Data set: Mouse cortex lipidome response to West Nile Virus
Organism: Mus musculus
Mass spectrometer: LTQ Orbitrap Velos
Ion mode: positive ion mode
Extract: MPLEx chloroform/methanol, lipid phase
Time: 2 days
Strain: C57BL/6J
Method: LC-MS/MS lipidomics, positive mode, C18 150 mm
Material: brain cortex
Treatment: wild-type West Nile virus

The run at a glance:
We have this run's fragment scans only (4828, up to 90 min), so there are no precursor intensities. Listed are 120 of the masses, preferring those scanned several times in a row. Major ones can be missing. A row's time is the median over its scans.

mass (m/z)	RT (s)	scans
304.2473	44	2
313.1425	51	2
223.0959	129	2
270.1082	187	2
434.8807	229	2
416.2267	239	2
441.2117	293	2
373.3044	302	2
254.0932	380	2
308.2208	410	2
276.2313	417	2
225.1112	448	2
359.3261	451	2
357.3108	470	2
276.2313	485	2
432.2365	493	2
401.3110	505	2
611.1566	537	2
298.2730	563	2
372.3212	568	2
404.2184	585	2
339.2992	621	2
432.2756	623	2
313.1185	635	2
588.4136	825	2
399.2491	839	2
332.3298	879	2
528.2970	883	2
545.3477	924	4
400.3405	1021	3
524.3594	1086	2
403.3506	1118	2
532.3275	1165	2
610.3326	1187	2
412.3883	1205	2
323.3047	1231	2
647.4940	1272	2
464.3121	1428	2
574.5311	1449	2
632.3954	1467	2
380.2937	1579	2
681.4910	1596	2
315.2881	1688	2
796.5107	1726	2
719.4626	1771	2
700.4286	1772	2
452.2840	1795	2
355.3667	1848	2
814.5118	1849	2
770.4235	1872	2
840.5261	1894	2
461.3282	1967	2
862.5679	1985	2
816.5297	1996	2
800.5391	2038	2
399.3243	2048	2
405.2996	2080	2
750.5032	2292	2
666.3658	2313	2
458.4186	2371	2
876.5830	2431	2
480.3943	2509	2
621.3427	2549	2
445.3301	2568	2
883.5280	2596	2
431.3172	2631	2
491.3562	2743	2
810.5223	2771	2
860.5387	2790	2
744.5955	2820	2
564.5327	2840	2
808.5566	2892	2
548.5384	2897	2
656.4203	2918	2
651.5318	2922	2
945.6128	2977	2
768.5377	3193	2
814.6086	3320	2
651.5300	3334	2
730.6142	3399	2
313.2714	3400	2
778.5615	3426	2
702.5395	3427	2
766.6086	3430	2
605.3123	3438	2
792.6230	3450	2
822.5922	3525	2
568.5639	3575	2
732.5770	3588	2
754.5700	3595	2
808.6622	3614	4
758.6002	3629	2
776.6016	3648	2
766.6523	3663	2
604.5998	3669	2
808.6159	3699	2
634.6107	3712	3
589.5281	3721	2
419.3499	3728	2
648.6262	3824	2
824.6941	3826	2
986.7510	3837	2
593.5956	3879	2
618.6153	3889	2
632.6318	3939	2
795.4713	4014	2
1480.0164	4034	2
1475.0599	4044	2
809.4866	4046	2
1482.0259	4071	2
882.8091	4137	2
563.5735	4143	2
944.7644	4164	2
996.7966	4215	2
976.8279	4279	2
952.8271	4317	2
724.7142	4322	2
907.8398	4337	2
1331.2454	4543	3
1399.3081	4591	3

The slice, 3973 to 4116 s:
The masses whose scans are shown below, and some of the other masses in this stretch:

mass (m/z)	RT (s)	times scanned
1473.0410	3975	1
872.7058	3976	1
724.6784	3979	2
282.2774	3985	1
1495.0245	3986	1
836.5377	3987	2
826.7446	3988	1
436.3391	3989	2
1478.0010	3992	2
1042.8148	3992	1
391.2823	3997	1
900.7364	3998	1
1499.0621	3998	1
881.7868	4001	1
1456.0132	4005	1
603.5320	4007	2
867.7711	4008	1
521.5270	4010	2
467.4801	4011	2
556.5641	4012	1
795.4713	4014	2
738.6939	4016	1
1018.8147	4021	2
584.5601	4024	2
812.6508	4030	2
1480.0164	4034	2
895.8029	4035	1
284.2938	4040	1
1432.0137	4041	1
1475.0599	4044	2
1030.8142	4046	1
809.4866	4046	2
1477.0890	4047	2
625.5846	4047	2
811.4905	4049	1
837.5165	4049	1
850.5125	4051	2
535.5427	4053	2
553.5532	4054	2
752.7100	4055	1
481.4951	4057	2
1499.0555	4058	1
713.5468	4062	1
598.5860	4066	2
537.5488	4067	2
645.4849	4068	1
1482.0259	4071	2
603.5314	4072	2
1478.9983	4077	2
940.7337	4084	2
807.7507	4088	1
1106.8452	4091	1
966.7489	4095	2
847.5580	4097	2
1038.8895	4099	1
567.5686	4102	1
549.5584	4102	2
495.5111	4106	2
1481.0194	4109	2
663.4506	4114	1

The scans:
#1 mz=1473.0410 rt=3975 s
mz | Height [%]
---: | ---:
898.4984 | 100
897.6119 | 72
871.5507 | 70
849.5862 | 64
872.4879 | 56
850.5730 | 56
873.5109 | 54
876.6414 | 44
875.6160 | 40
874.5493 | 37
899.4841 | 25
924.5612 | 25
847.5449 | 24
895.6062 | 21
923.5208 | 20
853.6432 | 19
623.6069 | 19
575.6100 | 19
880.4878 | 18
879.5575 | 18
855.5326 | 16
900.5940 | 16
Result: Tentative composition C81H152NO17P2+. This ion alone may not settle the call. Some main peaks are unassigned, so the spectrum may be mixed.

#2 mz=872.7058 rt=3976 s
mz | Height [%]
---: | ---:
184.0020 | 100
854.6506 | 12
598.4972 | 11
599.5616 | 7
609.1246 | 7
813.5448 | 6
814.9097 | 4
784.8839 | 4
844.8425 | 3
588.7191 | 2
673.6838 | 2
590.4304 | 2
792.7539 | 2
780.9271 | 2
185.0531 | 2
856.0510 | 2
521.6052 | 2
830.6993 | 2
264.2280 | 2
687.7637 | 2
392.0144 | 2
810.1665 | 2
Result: Tentative composition C50H99NO8P+. A better scan would help confirm this.

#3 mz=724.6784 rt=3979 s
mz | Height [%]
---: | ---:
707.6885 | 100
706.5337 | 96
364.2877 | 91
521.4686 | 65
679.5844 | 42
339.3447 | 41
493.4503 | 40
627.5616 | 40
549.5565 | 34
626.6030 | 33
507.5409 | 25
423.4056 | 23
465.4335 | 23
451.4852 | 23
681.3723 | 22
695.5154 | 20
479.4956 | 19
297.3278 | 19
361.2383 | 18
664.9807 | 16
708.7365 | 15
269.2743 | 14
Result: Tentative composition C45H90NO5+.

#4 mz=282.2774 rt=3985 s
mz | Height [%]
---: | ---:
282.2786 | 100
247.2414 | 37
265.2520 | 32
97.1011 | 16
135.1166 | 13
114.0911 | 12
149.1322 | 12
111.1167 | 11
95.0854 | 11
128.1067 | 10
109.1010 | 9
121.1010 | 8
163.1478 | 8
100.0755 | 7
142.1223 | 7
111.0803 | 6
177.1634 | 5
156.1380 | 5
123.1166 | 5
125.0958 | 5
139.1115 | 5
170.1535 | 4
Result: Tentatively the lipid FA 18:1 amide (C18H35NO, [M+H]+). Confidence 0.50.
Peak formulas, by exact mass:
  m/z 282.2786 C18H36NO+ (precursor)
  m/z 265.2520 C18H33O+ (loss of NH3)
  m/z 247.2414 C18H31+ (loss of H2O + NH3)
  m/z 170.1535 C10H20NO+
  m/z 156.1380 C9H18NO+
  m/z 149.1322 C11H17+
  m/z 142.1223 C8H16NO+
  m/z 139.1115 C9H15O+
  m/z 135.1166 C10H15+
  m/z 128.1067 C7H14NO+
  m/z 125.0958 C8H13O+
  m/z 123.1166 C9H15+
  m/z 121.1010 C9H13+
  m/z 114.0911 C6H12NO+
  m/z 111.1167 C8H15+
  m/z 111.0803 C7H11O+
  m/z 109.1010 C8H13+
  m/z 100.0755 C5H10NO+
  m/z 97.1011 C7H13+
  m/z 95.0854 C7H11+

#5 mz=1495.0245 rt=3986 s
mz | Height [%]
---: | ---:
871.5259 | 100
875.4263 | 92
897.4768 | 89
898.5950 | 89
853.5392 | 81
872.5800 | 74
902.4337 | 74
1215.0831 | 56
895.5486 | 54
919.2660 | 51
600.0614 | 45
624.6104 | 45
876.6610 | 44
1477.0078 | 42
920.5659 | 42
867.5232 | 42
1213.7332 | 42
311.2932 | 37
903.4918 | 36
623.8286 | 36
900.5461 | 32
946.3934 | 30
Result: Tentative composition C81H151NNaO17P2+. This ion alone may not settle the call. Some main peaks are unassigned, so the spectrum may be mixed.

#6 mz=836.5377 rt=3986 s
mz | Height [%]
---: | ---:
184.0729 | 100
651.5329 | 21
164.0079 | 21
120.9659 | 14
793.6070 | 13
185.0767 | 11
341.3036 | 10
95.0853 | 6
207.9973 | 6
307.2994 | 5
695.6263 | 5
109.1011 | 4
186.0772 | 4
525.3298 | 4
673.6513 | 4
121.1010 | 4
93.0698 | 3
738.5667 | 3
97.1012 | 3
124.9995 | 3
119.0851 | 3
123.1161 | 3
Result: Likely formula C46H78NO10P ([M+H]+, ion C46H79NO10P+). Confidence 0.95. Class: Glycerophospholipids.
Peak formulas, by exact mass:
  m/z 341.3036 C21H41O3+
  m/z 307.2994 C21H39O+
  m/z 184.0729 C5H15NO4P+
  m/z 109.1011 C8H13+
  m/z 95.0853 C7H11+

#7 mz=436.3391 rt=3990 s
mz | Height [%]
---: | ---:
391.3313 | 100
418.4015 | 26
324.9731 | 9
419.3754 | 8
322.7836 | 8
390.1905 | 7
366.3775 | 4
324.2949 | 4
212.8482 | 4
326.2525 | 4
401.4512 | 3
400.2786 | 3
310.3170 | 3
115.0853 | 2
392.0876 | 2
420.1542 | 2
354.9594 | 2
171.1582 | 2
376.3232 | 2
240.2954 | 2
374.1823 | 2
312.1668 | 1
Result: Tentative composition C26H46NO4+. A better scan would help confirm this. Some main peaks are unassigned, so the spectrum may be mixed.

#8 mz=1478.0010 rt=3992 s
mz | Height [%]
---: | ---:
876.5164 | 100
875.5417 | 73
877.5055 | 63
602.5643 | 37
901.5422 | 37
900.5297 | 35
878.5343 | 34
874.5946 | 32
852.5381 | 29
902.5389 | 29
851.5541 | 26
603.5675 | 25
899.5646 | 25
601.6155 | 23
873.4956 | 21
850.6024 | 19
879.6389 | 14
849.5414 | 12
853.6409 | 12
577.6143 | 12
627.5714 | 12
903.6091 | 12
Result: Tentative composition C81H148NaO17P2+. A better scan would help confirm this. Some main peaks are unassigned, so the spectrum may be mixed.

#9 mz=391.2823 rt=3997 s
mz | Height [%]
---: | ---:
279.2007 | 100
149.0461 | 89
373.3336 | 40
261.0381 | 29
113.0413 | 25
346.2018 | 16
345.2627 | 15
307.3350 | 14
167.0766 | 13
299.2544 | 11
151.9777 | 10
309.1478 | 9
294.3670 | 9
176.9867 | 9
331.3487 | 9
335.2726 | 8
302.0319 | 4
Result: Tentative composition C24H39O4+. A better scan would help confirm this. Some main peaks are unassigned, so the spectrum may be mixed.

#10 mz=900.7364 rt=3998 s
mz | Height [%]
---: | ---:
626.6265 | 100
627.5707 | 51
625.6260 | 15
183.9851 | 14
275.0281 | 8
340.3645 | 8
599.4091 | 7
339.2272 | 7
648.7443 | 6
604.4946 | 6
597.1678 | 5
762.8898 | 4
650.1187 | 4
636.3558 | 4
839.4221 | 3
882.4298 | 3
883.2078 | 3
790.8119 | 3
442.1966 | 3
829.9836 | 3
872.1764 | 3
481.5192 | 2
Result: Tentative composition C52H103NO8P+. A better scan would help confirm this.

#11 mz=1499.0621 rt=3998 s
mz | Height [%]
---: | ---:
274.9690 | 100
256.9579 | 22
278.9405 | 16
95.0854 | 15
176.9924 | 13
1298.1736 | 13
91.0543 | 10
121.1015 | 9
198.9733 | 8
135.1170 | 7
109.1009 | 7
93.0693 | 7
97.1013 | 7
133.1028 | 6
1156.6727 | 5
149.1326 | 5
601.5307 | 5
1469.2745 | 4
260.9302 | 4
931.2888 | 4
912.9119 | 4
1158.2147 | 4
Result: Tentative composition C83H154NO17P2+. A better scan would help confirm this. Confidence 0.72.
Peak formulas, by exact mass:
  m/z 149.1326 C11H17+
  m/z 135.1170 C10H15+
  m/z 121.1015 C9H13+
  m/z 109.1009 C8H13+
  m/z 97.1013 C7H13+
  m/z 95.0854 C7H11+
  m/z 93.0693 C7H9+
  m/z 91.0543 C7H7+

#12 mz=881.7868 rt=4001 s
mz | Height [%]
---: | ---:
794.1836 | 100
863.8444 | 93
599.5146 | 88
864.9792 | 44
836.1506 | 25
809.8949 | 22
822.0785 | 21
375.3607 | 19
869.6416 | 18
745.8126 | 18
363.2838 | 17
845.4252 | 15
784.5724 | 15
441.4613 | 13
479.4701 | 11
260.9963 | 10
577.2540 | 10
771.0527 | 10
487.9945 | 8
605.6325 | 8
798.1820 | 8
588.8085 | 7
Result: Tentative composition C53H105N2O7+. This ion alone may not settle the call.

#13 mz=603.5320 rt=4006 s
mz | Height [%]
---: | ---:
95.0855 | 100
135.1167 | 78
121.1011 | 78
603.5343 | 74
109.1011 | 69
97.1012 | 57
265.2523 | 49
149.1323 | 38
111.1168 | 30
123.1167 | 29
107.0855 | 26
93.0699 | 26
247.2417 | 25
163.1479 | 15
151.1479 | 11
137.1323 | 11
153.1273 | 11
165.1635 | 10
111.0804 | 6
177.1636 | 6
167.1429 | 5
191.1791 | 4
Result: Likely formula C39H72O5 ([M+H-H2O]+, ion C39H71O4+). Confidence 0.96. Class: Glycerolipids.
Peak formulas, by exact mass:
  m/z 603.5343 C39H71O4+ (precursor)
  m/z 265.2523 C18H33O+
  m/z 247.2417 C18H31+
  m/z 191.1791 C14H23+
  m/z 177.1636 C13H21+
  m/z 167.1429 C11H19O+
  m/z 165.1635 C12H21+
  m/z 163.1479 C12H19+
  m/z 153.1273 C10H17O+
  m/z 151.1479 C11H19+
  m/z 149.1323 C11H17+
  m/z 137.1323 C10H17+
  m/z 135.1167 C10H15+
  m/z 123.1167 C9H15+
  m/z 121.1011 C9H13+
  m/z 111.1168 C8H15+
  m/z 111.0804 C7H11O+
  m/z 109.1011 C8H13+
  m/z 107.0855 C8H11+
  m/z 97.1012 C7H13+
  m/z 95.0855 C7H11+
  m/z 93.0699 C7H9+

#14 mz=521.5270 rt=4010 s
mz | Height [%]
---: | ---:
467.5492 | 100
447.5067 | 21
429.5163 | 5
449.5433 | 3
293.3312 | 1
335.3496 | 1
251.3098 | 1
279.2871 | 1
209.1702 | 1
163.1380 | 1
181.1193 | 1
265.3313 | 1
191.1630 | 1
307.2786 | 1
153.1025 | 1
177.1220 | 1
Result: Reads as inorganic or metal-containing ion. Confidence 0.80.

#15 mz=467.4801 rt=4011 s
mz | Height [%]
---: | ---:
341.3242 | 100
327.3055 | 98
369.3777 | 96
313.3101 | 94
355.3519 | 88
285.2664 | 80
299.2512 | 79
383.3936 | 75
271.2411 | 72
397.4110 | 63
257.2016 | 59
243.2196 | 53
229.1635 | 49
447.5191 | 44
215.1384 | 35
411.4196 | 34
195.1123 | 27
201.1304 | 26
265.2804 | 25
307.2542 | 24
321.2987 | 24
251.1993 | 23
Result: Tentative composition C31H63O2+. A better scan would help confirm this. Some main peaks are unassigned, so the spectrum may be mixed.

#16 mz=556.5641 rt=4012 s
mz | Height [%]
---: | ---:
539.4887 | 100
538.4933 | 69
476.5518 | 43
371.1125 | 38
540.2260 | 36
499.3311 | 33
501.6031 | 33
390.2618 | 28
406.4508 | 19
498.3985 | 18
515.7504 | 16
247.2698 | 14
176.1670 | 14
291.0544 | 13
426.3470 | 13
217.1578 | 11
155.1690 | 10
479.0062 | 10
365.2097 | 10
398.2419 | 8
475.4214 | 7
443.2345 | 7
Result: Tentative composition C35H74NO3+. A better scan would help confirm this.

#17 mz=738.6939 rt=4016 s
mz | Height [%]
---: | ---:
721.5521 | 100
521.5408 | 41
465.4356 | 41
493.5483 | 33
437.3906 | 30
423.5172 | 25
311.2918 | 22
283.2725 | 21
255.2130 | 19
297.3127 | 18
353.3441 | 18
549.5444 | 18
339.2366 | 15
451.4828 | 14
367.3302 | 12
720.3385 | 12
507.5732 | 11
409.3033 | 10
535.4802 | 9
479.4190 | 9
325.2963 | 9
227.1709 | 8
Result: Tentative composition C46H92NO5+. A better scan would help confirm this.

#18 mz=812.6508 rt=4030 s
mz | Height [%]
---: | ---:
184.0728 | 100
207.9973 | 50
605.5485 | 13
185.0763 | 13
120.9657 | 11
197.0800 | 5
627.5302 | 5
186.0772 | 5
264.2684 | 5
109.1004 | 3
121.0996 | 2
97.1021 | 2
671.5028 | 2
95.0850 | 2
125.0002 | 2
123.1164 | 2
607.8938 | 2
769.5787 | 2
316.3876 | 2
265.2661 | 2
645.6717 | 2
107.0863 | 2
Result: The ion is best explained as C47H91NO7P+.
Peak formulas, by exact mass:
  m/z 605.5485 C39H73O4+
  m/z 264.2684 C18H34N+
  m/z 197.0800 C10H13O4+
  m/z 184.0728 C5H15NO4P+

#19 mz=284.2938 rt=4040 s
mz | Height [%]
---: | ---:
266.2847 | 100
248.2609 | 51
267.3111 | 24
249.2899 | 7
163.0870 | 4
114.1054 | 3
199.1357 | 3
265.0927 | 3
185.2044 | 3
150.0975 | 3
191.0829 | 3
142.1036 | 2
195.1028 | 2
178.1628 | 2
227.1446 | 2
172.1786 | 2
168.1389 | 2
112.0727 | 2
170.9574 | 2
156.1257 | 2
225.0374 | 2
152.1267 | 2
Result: The ion is C18H38NO+. Confidence 0.99.
Peak formulas, by exact mass:
  m/z 266.2847 C18H36N+ (loss of H2O)

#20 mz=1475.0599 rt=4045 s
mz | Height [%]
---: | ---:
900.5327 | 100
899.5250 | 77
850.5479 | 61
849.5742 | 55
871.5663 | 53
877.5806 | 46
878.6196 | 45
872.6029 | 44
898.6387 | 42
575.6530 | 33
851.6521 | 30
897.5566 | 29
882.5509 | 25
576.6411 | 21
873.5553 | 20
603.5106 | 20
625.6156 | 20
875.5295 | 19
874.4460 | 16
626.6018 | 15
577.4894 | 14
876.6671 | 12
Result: Tentative composition C81H154NO17P2+. A better scan would help confirm this. Some main peaks are unassigned, so the spectrum may be mixed.

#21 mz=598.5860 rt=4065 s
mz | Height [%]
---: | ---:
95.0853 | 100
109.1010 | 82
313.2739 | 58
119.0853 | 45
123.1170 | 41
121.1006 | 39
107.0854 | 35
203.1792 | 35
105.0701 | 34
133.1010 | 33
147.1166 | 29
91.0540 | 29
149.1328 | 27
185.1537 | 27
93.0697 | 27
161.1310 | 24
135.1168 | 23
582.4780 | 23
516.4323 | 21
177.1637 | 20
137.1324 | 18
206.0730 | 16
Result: Fragments with one fitting formula: 149.1328 C11H17+, 147.1166 C11H15+, 137.1324 C10H17+, 135.1168 C10H15+, 133.1010 C10H13+, 123.1170 C9H15+, 121.1006 C9H13+, 119.0853 C9H11+, 109.1010 C8H13+, 107.0854 C8H11+, 105.0701 C8H9+, 95.0853 C7H11+, 93.0697 C7H9+, 91.0540 C7H7+. Possible markers: 91.0540 (benzyl or tropylium).

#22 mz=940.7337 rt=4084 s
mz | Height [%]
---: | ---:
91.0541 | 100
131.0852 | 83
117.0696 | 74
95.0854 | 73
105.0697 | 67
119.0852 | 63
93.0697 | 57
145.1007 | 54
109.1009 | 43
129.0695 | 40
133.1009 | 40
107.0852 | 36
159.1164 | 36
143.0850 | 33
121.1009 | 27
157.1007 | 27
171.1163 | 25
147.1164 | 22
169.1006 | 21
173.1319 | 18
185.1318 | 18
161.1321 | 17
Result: Likely formula C61H94O6 ([M+NH4]+, ion C61H98NO6+). Confidence 0.99. Class: Glycerolipids.
Peak formulas, by exact mass:
  m/z 185.1318 C14H17+
  m/z 173.1319 C13H17+
  m/z 171.1163 C13H15+
  m/z 169.1006 C13H13+
  m/z 161.1321 C12H17+
  m/z 159.1164 C12H15+
  m/z 157.1007 C12H13+
  m/z 147.1164 C11H15+
  m/z 145.1007 C11H13+
  m/z 143.0850 C11H11+
  m/z 133.1009 C10H13+
  m/z 131.0852 C10H11+
  m/z 129.0695 C10H9+
  m/z 121.1009 C9H13+
  m/z 119.0852 C9H11+
  m/z 117.0696 C9H9+
  m/z 109.1009 C8H13+
  m/z 107.0852 C8H11+
  m/z 105.0697 C8H9+
  m/z 95.0854 C7H11+
  m/z 93.0697 C7H9+
  m/z 91.0541 C7H7+

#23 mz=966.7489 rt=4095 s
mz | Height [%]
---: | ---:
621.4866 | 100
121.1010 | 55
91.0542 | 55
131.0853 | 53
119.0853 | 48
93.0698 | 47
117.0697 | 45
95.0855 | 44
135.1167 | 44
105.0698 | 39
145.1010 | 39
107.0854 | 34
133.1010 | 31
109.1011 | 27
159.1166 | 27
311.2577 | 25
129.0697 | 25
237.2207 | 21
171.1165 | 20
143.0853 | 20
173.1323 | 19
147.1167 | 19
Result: Level 3: TG 60:13 | C63H96O6 | [M+NH4]+.
Peak formulas, by exact mass:
  m/z 621.4866 C41H65O4+
  m/z 311.2577 C19H35O3+
  m/z 237.2207 C16H29O+
  m/z 173.1323 C13H17+
  m/z 171.1165 C13H15+
  m/z 159.1166 C12H15+
  m/z 147.1167 C11H15+
  m/z 145.1010 C11H13+
  m/z 143.0853 C11H11+
  m/z 135.1167 C10H15+
  m/z 133.1010 C10H13+
  m/z 131.0853 C10H11+
  m/z 129.0697 C10H9+
  m/z 121.1010 C9H13+
  m/z 119.0853 C9H11+
  m/z 117.0697 C9H9+
  m/z 109.1011 C8H13+
  m/z 107.0854 C8H11+
  m/z 105.0698 C8H9+
  m/z 95.0855 C7H11+
  m/z 93.0698 C7H9+
  m/z 91.0542 C7H7+

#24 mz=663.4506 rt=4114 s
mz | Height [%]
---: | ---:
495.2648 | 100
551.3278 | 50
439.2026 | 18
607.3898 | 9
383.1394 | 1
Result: Level 2: Tris(2,4-di-tert-butylphenyl)phosphate | C42H63O4P | [M+H]+ | CC(C)(C)c1ccc(OP(=O)(Oc2ccc(C(C)(C)C)cc2C(C)(C)C)Oc2ccc(C(C)(C)C)cc2C(C)(C)C)c(C(C)(C)C)c1. Belongs to Organic acids and derivatives / Organic phosphoric acids and derivatives.
Peak formulas, by exact mass:
  m/z 607.3898 C38H56O4P+ (loss of C4H8)
  m/z 551.3278 C34H48O4P+
  m/z 495.2648 C30H40O4P+
  m/z 439.2026 C26H32O4P+
  m/z 383.1394 C22H24O4P+

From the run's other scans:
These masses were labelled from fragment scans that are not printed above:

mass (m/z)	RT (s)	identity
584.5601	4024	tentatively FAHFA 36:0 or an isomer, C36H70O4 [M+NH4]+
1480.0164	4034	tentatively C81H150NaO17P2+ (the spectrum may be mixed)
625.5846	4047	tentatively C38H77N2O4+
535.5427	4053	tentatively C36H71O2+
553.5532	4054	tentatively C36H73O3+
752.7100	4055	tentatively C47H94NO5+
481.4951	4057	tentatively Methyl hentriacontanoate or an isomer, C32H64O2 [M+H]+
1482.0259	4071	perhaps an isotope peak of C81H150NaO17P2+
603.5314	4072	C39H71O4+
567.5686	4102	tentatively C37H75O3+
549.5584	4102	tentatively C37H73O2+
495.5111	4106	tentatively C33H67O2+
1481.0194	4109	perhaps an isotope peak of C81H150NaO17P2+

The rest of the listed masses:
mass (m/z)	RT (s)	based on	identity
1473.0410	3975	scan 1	tentatively C81H152NO17P2+ (the spectrum may be mixed)
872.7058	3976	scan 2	tentatively C50H99NO8P+
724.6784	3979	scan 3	tentatively C45H90NO5+
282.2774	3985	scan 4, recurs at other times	tentatively FA 18:1 amide, C18H35NO [M+H]+, usually a lab contaminant (perhaps background, or a peak's tail)
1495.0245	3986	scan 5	tentatively C81H151NNaO17P2+ (the spectrum may be mixed)
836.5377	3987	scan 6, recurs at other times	probably C46H78NO10P [M+H]+ (perhaps background, or a peak's tail)
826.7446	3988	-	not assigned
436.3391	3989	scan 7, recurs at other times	tentatively C26H46NO4+ (the spectrum may be mixed) (perhaps background, or a peak's tail)
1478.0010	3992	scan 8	tentatively C81H148NaO17P2+ (the spectrum may be mixed)
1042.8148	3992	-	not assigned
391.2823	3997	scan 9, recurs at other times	tentatively C24H39O4+ (the spectrum may be mixed) (perhaps background, or a peak's tail)
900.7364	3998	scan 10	tentatively C52H103NO8P+
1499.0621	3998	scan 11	tentatively C83H154NO17P2+
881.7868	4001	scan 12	tentatively C53H105N2O7+
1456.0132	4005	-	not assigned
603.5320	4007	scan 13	probably C39H72O5 [M+H-H2O]+
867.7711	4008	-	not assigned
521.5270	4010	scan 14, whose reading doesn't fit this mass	not assigned
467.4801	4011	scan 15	tentatively C31H63O2+ (the spectrum may be mixed)
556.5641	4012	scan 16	tentatively C35H74NO3+
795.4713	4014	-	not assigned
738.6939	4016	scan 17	tentatively C46H92NO5+
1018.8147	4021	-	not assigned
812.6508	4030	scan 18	C47H91NO7P+
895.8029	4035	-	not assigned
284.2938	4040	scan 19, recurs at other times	C18H38NO+ (perhaps background, or a peak's tail)
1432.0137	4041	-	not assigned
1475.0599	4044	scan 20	tentatively C81H154NO17P2+ (the spectrum may be mixed)
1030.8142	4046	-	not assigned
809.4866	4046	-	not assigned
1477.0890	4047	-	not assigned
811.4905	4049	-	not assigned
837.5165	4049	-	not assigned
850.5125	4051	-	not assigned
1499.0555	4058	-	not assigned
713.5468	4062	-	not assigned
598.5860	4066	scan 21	not assigned
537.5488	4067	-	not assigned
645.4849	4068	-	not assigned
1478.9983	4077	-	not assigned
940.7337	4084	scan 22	probably C61H94O6 [M+NH4]+
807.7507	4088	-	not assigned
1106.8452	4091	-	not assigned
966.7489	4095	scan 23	TG 60:13, C63H96O6 [M+NH4]+
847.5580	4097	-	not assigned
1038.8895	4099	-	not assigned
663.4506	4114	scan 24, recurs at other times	putatively Tris(2,4-di-tert-butylphenyl)phosphate, C42H63O4P [M+H]+, usually a lab contaminant (perhaps background, or a peak's tail)